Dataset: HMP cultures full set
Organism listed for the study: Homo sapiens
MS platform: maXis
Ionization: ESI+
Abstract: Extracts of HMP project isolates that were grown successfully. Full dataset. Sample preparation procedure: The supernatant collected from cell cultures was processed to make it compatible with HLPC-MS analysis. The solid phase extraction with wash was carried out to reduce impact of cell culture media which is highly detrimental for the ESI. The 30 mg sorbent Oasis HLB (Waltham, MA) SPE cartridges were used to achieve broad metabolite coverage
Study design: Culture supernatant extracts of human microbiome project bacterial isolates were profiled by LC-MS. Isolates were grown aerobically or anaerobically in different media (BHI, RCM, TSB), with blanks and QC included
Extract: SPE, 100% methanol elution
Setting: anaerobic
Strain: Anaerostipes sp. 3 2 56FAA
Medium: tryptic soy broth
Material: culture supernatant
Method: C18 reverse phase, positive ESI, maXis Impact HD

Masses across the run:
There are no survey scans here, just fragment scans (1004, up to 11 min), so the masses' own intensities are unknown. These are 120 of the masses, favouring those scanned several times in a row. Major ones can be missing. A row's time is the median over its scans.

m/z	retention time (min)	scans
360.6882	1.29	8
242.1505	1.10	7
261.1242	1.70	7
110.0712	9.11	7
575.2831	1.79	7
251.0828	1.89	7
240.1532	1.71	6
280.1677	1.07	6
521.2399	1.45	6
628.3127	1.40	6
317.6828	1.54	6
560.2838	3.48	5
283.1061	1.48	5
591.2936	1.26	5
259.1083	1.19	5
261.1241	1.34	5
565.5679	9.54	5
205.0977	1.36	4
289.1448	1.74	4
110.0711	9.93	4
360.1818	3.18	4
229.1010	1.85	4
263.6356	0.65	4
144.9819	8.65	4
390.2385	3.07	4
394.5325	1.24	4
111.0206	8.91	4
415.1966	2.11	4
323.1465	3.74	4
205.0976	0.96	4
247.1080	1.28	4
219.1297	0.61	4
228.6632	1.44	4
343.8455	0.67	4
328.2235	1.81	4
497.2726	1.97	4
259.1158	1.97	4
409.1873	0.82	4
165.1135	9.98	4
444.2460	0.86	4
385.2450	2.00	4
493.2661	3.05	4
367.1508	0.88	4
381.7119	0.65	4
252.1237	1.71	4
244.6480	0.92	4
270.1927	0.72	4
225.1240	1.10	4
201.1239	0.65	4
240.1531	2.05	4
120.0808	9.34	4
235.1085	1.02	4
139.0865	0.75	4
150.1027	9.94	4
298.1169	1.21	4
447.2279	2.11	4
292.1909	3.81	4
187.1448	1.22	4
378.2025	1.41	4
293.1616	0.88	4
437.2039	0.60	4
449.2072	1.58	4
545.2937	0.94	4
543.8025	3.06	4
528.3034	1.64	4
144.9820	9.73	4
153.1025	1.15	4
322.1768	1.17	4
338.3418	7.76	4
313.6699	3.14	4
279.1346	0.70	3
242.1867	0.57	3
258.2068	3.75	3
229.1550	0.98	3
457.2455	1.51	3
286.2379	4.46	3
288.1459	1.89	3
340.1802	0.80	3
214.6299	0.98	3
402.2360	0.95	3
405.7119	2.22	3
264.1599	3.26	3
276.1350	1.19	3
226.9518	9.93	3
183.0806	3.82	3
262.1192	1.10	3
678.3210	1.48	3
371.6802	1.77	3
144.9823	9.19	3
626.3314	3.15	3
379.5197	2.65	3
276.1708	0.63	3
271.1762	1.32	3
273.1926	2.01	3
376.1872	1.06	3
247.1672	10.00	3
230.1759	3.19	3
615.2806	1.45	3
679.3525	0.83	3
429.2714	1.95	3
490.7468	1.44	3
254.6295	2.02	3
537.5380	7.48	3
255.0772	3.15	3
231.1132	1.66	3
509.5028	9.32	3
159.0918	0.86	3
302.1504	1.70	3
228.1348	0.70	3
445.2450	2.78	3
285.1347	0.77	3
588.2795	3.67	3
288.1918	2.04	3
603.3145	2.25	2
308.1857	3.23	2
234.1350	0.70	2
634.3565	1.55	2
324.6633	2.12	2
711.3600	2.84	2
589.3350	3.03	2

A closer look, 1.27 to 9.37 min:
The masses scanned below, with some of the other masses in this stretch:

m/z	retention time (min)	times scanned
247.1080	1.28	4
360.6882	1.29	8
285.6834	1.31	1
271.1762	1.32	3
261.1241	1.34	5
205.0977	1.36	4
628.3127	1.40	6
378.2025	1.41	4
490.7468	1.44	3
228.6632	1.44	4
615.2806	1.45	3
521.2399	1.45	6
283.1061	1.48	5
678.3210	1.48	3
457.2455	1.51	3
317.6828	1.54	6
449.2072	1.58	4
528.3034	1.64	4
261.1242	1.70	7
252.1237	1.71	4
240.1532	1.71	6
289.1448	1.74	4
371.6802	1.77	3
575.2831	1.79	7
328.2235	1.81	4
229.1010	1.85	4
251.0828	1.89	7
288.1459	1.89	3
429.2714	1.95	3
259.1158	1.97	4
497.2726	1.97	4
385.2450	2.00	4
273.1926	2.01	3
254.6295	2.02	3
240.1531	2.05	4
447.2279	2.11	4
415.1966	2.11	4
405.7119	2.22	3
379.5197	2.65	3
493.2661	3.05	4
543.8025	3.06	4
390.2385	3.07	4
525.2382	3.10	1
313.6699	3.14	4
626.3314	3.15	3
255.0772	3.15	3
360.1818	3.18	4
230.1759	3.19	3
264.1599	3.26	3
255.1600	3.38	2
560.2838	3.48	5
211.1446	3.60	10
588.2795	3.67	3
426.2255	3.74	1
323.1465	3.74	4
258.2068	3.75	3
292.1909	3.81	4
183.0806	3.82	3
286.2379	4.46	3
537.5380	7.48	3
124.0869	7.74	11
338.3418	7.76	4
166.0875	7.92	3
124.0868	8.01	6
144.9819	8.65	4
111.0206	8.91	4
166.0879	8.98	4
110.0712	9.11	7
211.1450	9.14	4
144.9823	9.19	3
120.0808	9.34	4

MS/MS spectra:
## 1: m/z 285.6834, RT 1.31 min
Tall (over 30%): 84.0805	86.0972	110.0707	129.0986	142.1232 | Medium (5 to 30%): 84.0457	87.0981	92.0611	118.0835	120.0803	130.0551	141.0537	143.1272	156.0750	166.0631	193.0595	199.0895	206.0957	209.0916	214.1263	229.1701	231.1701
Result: Fragments with one fitting formula: 84.0805 C5H10N+. Possible markers: 84.0805 (lysine or pipecolate immonium).

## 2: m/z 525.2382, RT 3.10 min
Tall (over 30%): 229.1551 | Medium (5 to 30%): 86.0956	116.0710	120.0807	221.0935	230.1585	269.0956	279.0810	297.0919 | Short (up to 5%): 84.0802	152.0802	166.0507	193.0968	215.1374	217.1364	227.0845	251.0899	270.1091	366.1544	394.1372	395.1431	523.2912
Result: Fragments with one fitting formula: 116.0710 C5H10NO2+, 86.0956 C5H12N+.

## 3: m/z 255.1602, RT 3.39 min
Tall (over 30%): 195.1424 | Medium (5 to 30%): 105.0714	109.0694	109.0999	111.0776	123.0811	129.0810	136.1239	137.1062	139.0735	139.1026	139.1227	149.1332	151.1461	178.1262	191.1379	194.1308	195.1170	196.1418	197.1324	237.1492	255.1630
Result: Composition C14H23O4+; not identified further. This scan alone may not settle the call. Much of the strong signal is not assigned to this ion.

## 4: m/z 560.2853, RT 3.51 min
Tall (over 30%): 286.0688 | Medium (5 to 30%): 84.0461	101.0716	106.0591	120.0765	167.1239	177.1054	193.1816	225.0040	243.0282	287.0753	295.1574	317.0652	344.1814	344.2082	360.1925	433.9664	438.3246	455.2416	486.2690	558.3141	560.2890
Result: Fragments with one fitting formula: 101.0716 C4H9N2O+.

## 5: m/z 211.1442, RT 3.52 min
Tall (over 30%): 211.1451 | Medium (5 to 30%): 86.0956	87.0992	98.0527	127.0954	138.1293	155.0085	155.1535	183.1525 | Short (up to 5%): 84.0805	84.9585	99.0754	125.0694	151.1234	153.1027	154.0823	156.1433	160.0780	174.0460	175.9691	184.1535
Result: Ion C11H19N2O2+, likely [M+H]+ of C11H18N2O2; structure open.

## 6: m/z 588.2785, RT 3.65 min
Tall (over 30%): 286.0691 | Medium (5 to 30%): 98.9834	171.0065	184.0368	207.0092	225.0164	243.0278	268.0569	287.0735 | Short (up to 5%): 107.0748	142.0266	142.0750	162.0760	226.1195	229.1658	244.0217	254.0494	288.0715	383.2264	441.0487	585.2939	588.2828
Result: Candidate ion formulas, none certain: C29H43NNaO10+, score 0.12.

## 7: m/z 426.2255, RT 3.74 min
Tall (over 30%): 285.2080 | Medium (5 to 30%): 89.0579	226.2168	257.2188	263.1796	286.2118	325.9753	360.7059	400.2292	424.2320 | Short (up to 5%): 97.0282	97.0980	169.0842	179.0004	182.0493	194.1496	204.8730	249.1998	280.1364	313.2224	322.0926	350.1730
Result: Tentative composition C18H37NO8P+. Estimated probability 0.75.
Peaks:
  285.2080 C16H29O4+
  226.2168 C14H28NO+
  97.0282 C5H5O2+

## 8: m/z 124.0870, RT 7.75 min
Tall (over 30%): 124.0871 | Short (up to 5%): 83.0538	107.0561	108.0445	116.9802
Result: Ion C6H10N3+, likely [M+H]+ of C6H9N3; structure open.

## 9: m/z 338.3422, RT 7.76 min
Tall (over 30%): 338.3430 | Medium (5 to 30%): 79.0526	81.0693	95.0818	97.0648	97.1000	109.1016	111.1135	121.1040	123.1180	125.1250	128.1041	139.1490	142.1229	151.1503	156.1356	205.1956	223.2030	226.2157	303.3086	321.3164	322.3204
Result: Ion C22H44NO+, likely [M+H]+ of C22H43NO; structure open.

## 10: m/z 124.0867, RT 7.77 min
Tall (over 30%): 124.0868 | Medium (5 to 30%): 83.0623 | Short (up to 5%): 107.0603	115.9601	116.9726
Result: Tentative composition C6H10N3+. This scan alone may not settle the call.

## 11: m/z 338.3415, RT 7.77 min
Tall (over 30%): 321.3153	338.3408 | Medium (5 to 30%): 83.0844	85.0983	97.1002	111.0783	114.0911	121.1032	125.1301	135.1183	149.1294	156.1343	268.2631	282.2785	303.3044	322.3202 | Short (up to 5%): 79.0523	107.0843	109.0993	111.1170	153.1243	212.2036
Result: Ion C22H44NO+, likely [M+H]+ of C22H43NO; structure open. Estimated probability 0.75.
Peaks:
  338.3408 precursor
  321.3153 C22H41O+ (NH3 lost)
  303.3044 C22H39+ (H2O + NH3 lost)
  282.2785 C18H36NO+ (C4H8 lost)
  268.2631 C17H34NO+ (C5H10 lost)
  114.0911 C6H12NO+
  111.1170 C8H15+
  107.0843 C8H11+
  97.1002 C7H13+
  83.0844 C6H11+

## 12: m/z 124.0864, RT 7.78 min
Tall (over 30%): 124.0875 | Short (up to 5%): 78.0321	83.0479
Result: Ion C6H10N3+, likely [M+H]+ of C6H9N3; structure open. This scan alone may not settle the call. Estimated probability 0.80.
Structure candidates for C6H9N3 [M+H]+, most likely first:
  benzene-1,3,5-triamine, Nc1cc(N)cc(N)c1: 26%
  4-ethenylpyrrole-2,2-diamine, C=CC1=CC(N)(N)N=C1: 3%
  benzene-1,2,4-triamine, Nc1ccc(N)c(N)c1: 3%
  something else: 68%

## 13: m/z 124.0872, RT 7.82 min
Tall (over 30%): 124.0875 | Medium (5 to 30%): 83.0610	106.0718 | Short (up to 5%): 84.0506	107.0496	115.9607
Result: Tentative composition C6H10N3+.

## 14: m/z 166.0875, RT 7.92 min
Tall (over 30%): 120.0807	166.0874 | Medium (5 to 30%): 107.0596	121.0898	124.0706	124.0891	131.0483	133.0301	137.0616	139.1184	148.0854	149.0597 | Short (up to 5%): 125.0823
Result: Candidate ion formulas, none certain: C9H12NO2+, score 0.71. If right, neutral C9H11NO2, [M+H]+. Under C9H12NO2+: fragments: 149.0597 C9H9O2+, 131.0483 C9H7O+.

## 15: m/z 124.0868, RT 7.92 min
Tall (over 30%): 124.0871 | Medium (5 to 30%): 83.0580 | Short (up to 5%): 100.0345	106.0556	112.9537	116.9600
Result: Tentative composition C6H10N3+.

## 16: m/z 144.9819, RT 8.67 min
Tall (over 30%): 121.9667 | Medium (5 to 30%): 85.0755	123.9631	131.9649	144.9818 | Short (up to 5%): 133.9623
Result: Reads as inorganic or metal-containing ion. Estimated probability 0.80.

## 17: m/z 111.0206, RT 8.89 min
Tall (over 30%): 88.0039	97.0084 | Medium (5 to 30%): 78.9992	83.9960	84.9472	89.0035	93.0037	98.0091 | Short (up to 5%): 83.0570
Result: Tentative composition C2H8O3P+. This scan alone may not settle the call. Much of the strong signal is not assigned to this ion.

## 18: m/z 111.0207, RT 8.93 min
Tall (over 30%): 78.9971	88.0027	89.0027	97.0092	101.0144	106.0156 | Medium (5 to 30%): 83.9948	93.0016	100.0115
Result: Tentative composition C2H8O3P+. This scan alone may not settle the call. Much of the strong signal is not assigned to this ion.

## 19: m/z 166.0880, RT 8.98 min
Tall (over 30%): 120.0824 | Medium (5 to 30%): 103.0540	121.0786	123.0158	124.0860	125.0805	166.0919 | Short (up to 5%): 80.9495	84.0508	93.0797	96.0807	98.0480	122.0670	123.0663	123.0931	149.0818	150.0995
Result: Fragments with one fitting formula: 103.0540 C8H7+.

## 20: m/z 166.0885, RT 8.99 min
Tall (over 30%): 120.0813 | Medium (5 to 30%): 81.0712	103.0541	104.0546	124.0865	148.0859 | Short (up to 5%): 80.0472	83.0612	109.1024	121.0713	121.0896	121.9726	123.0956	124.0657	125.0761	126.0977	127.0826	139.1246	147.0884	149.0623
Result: No confident match or formula.

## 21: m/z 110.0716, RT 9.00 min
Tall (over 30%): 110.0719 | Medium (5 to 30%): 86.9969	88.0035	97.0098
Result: Composition C5H8N3+; not identified further. This scan alone may not settle the call.

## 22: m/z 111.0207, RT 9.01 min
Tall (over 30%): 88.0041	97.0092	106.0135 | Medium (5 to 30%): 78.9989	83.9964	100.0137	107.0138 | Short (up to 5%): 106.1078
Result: Tentative composition C2H8O3P+. This scan alone may not settle the call. Much of the strong signal is not assigned to this ion.

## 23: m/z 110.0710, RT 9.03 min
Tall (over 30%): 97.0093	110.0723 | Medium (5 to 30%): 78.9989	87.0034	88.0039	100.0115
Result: Tentative composition C5H8N3+.

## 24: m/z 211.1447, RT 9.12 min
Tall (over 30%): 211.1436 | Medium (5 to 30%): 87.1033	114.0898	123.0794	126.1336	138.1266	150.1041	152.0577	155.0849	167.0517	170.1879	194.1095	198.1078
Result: Ion C11H19N2O2+, likely [M+H]+ of C11H18N2O2; structure open.

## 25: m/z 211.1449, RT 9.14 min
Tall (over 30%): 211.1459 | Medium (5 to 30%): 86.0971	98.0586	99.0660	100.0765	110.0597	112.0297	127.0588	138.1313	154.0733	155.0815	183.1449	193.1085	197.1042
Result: Tentative composition C11H19N2O2+.

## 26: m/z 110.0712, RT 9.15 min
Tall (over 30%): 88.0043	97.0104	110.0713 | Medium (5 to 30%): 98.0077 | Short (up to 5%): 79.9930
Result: Composition C5H8N3+; not identified further. This scan alone may not settle the call.

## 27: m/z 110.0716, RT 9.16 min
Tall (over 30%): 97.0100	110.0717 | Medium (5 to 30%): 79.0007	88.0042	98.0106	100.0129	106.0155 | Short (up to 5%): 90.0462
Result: Composition C5H8N3+; not identified further. This scan alone may not settle the call.

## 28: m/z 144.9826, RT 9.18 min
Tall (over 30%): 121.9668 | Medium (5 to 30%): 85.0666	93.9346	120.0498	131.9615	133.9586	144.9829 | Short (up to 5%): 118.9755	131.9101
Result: Reads as inorganic or metal-containing ion. Estimated probability 0.80.

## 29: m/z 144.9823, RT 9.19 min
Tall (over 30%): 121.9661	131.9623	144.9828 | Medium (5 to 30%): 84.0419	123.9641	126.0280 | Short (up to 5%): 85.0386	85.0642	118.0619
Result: Reads as inorganic or metal-containing ion. Estimated probability 0.80.

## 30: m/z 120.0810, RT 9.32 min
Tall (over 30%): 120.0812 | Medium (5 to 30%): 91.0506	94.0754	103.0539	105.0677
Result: Composition C8H10N+; not identified further.

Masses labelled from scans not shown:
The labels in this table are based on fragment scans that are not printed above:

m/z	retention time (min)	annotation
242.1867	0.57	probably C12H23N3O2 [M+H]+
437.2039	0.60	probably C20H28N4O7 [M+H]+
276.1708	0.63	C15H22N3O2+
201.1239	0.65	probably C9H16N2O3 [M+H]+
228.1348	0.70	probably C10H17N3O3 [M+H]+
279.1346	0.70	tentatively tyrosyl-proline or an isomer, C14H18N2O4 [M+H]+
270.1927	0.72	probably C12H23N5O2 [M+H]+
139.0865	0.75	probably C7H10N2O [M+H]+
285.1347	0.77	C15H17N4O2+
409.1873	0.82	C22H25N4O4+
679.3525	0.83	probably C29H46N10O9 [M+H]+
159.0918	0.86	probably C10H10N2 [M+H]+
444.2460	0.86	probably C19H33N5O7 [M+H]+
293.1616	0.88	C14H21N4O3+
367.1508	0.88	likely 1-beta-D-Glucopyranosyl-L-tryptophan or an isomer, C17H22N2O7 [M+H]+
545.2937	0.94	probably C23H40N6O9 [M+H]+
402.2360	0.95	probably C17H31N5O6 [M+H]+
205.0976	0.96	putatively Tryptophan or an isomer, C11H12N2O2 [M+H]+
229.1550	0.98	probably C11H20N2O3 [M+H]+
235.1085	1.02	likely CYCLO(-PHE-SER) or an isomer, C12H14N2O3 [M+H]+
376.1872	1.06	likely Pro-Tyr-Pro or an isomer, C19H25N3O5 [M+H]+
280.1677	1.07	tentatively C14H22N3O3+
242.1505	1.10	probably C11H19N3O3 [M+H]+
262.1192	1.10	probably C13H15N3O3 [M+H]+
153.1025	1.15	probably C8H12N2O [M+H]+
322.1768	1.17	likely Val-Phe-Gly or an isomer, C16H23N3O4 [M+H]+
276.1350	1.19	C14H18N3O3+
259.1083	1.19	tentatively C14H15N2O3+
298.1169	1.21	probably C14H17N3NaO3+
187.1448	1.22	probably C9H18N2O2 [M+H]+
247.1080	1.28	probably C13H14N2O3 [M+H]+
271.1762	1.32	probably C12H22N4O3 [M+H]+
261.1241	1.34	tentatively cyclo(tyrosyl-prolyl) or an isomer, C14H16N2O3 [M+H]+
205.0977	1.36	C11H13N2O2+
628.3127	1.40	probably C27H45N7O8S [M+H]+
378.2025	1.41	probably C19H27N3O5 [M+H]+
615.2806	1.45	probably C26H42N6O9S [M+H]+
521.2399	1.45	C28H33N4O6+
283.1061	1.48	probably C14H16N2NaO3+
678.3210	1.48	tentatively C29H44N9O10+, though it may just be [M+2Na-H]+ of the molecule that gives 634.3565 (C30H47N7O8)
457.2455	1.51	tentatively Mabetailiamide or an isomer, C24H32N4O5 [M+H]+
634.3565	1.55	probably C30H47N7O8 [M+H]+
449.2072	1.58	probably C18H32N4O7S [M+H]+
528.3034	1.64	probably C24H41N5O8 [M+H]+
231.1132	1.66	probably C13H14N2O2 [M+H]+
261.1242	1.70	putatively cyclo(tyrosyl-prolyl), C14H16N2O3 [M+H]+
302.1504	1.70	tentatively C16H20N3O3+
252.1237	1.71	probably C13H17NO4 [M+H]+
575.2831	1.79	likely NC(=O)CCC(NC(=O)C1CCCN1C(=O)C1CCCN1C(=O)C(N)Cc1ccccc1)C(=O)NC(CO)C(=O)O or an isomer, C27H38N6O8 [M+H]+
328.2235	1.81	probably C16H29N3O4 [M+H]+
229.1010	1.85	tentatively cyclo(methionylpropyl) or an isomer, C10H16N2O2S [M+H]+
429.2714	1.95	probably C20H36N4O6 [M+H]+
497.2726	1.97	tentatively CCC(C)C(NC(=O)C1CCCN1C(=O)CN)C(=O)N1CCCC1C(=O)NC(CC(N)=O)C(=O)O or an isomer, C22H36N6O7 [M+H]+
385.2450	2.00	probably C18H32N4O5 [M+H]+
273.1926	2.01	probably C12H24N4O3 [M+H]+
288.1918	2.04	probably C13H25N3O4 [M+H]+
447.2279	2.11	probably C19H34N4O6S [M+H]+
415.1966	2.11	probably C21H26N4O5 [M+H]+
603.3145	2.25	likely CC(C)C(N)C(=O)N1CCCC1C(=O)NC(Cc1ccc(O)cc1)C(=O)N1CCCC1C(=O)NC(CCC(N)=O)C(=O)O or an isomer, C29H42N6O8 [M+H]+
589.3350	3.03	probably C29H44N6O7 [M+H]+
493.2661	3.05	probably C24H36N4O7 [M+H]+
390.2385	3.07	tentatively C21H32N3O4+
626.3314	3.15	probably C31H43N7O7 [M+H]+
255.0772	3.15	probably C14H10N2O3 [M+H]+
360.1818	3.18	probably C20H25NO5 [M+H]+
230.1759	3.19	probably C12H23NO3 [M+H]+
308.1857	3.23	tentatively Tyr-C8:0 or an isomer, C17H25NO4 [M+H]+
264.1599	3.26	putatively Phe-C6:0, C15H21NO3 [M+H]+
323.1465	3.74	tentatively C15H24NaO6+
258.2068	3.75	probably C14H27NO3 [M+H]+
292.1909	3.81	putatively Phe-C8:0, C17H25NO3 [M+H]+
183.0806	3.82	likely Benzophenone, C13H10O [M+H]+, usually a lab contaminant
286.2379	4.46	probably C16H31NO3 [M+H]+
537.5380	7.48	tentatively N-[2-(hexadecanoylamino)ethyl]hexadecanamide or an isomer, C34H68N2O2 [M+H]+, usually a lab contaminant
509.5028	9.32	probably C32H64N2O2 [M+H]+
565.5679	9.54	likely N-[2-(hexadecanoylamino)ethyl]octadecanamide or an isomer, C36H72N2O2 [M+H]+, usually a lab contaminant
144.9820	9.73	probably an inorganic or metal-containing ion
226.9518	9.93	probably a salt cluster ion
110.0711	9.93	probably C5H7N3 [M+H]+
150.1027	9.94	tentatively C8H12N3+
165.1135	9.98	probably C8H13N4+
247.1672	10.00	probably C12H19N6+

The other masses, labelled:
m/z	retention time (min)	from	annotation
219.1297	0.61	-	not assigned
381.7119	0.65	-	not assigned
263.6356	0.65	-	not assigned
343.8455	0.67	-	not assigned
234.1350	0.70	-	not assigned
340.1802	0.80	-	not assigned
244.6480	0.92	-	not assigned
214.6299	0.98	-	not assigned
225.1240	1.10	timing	probably [M+H-NH3]+ of the molecule that gives 242.1505 (C11H19N3O3)
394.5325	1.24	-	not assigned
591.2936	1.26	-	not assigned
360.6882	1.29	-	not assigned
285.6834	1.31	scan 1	not assigned
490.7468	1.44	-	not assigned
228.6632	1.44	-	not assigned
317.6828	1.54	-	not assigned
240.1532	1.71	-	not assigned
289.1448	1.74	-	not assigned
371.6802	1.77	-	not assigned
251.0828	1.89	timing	probably [M+Na]+ of the molecule that gives 229.1010 (tentatively cyclo(methionylpropyl) or an isomer)
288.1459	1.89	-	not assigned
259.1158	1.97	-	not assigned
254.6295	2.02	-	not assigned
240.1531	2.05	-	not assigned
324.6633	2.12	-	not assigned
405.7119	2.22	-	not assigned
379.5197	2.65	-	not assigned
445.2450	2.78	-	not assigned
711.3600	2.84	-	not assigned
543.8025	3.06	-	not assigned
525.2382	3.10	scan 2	not assigned
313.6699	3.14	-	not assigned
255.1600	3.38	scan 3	probably C14H23O4+ (the spectrum may be mixed)
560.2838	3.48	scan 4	not assigned
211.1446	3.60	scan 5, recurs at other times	probably C11H18N2O2 [M+H]+ (perhaps background, or a peak's tail)
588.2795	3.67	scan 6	not assigned
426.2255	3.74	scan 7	tentatively C18H37NO8P+
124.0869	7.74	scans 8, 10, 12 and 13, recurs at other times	probably C6H9N3 [M+H]+ (perhaps background, or a peak's tail)
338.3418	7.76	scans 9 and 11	probably C22H43NO [M+H]+
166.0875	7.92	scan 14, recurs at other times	not assigned (perhaps background, or a peak's tail)
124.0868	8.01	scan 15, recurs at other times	tentatively C6H10N3+ (perhaps background, or a peak's tail)
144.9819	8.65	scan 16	probably an inorganic or metal-containing ion
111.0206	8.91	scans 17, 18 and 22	tentatively C2H8O3P+ (the spectrum may be mixed)
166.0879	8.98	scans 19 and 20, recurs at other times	not assigned (perhaps background, or a peak's tail)
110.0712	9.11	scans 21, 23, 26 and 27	probably C5H8N3+
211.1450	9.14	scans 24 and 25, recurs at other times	probably C11H18N2O2 [M+H]+ (perhaps background, or a peak's tail)
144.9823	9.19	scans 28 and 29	probably an inorganic or metal-containing ion
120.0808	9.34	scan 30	probably C8H10N+

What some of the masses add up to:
- At 1.10 min, 2 masses probably come from one molecule, C11H19N3O3: 242.1505 [M+H]+ and 225.1240 [M+H-NH3]+.
- At 1.85 min, 2 masses probably come from one molecule, tentatively cyclo(methionylpropyl) or an isomer (C10H16N2O2S): 229.1010 [M+H]+ and 251.0828 [M+Na]+.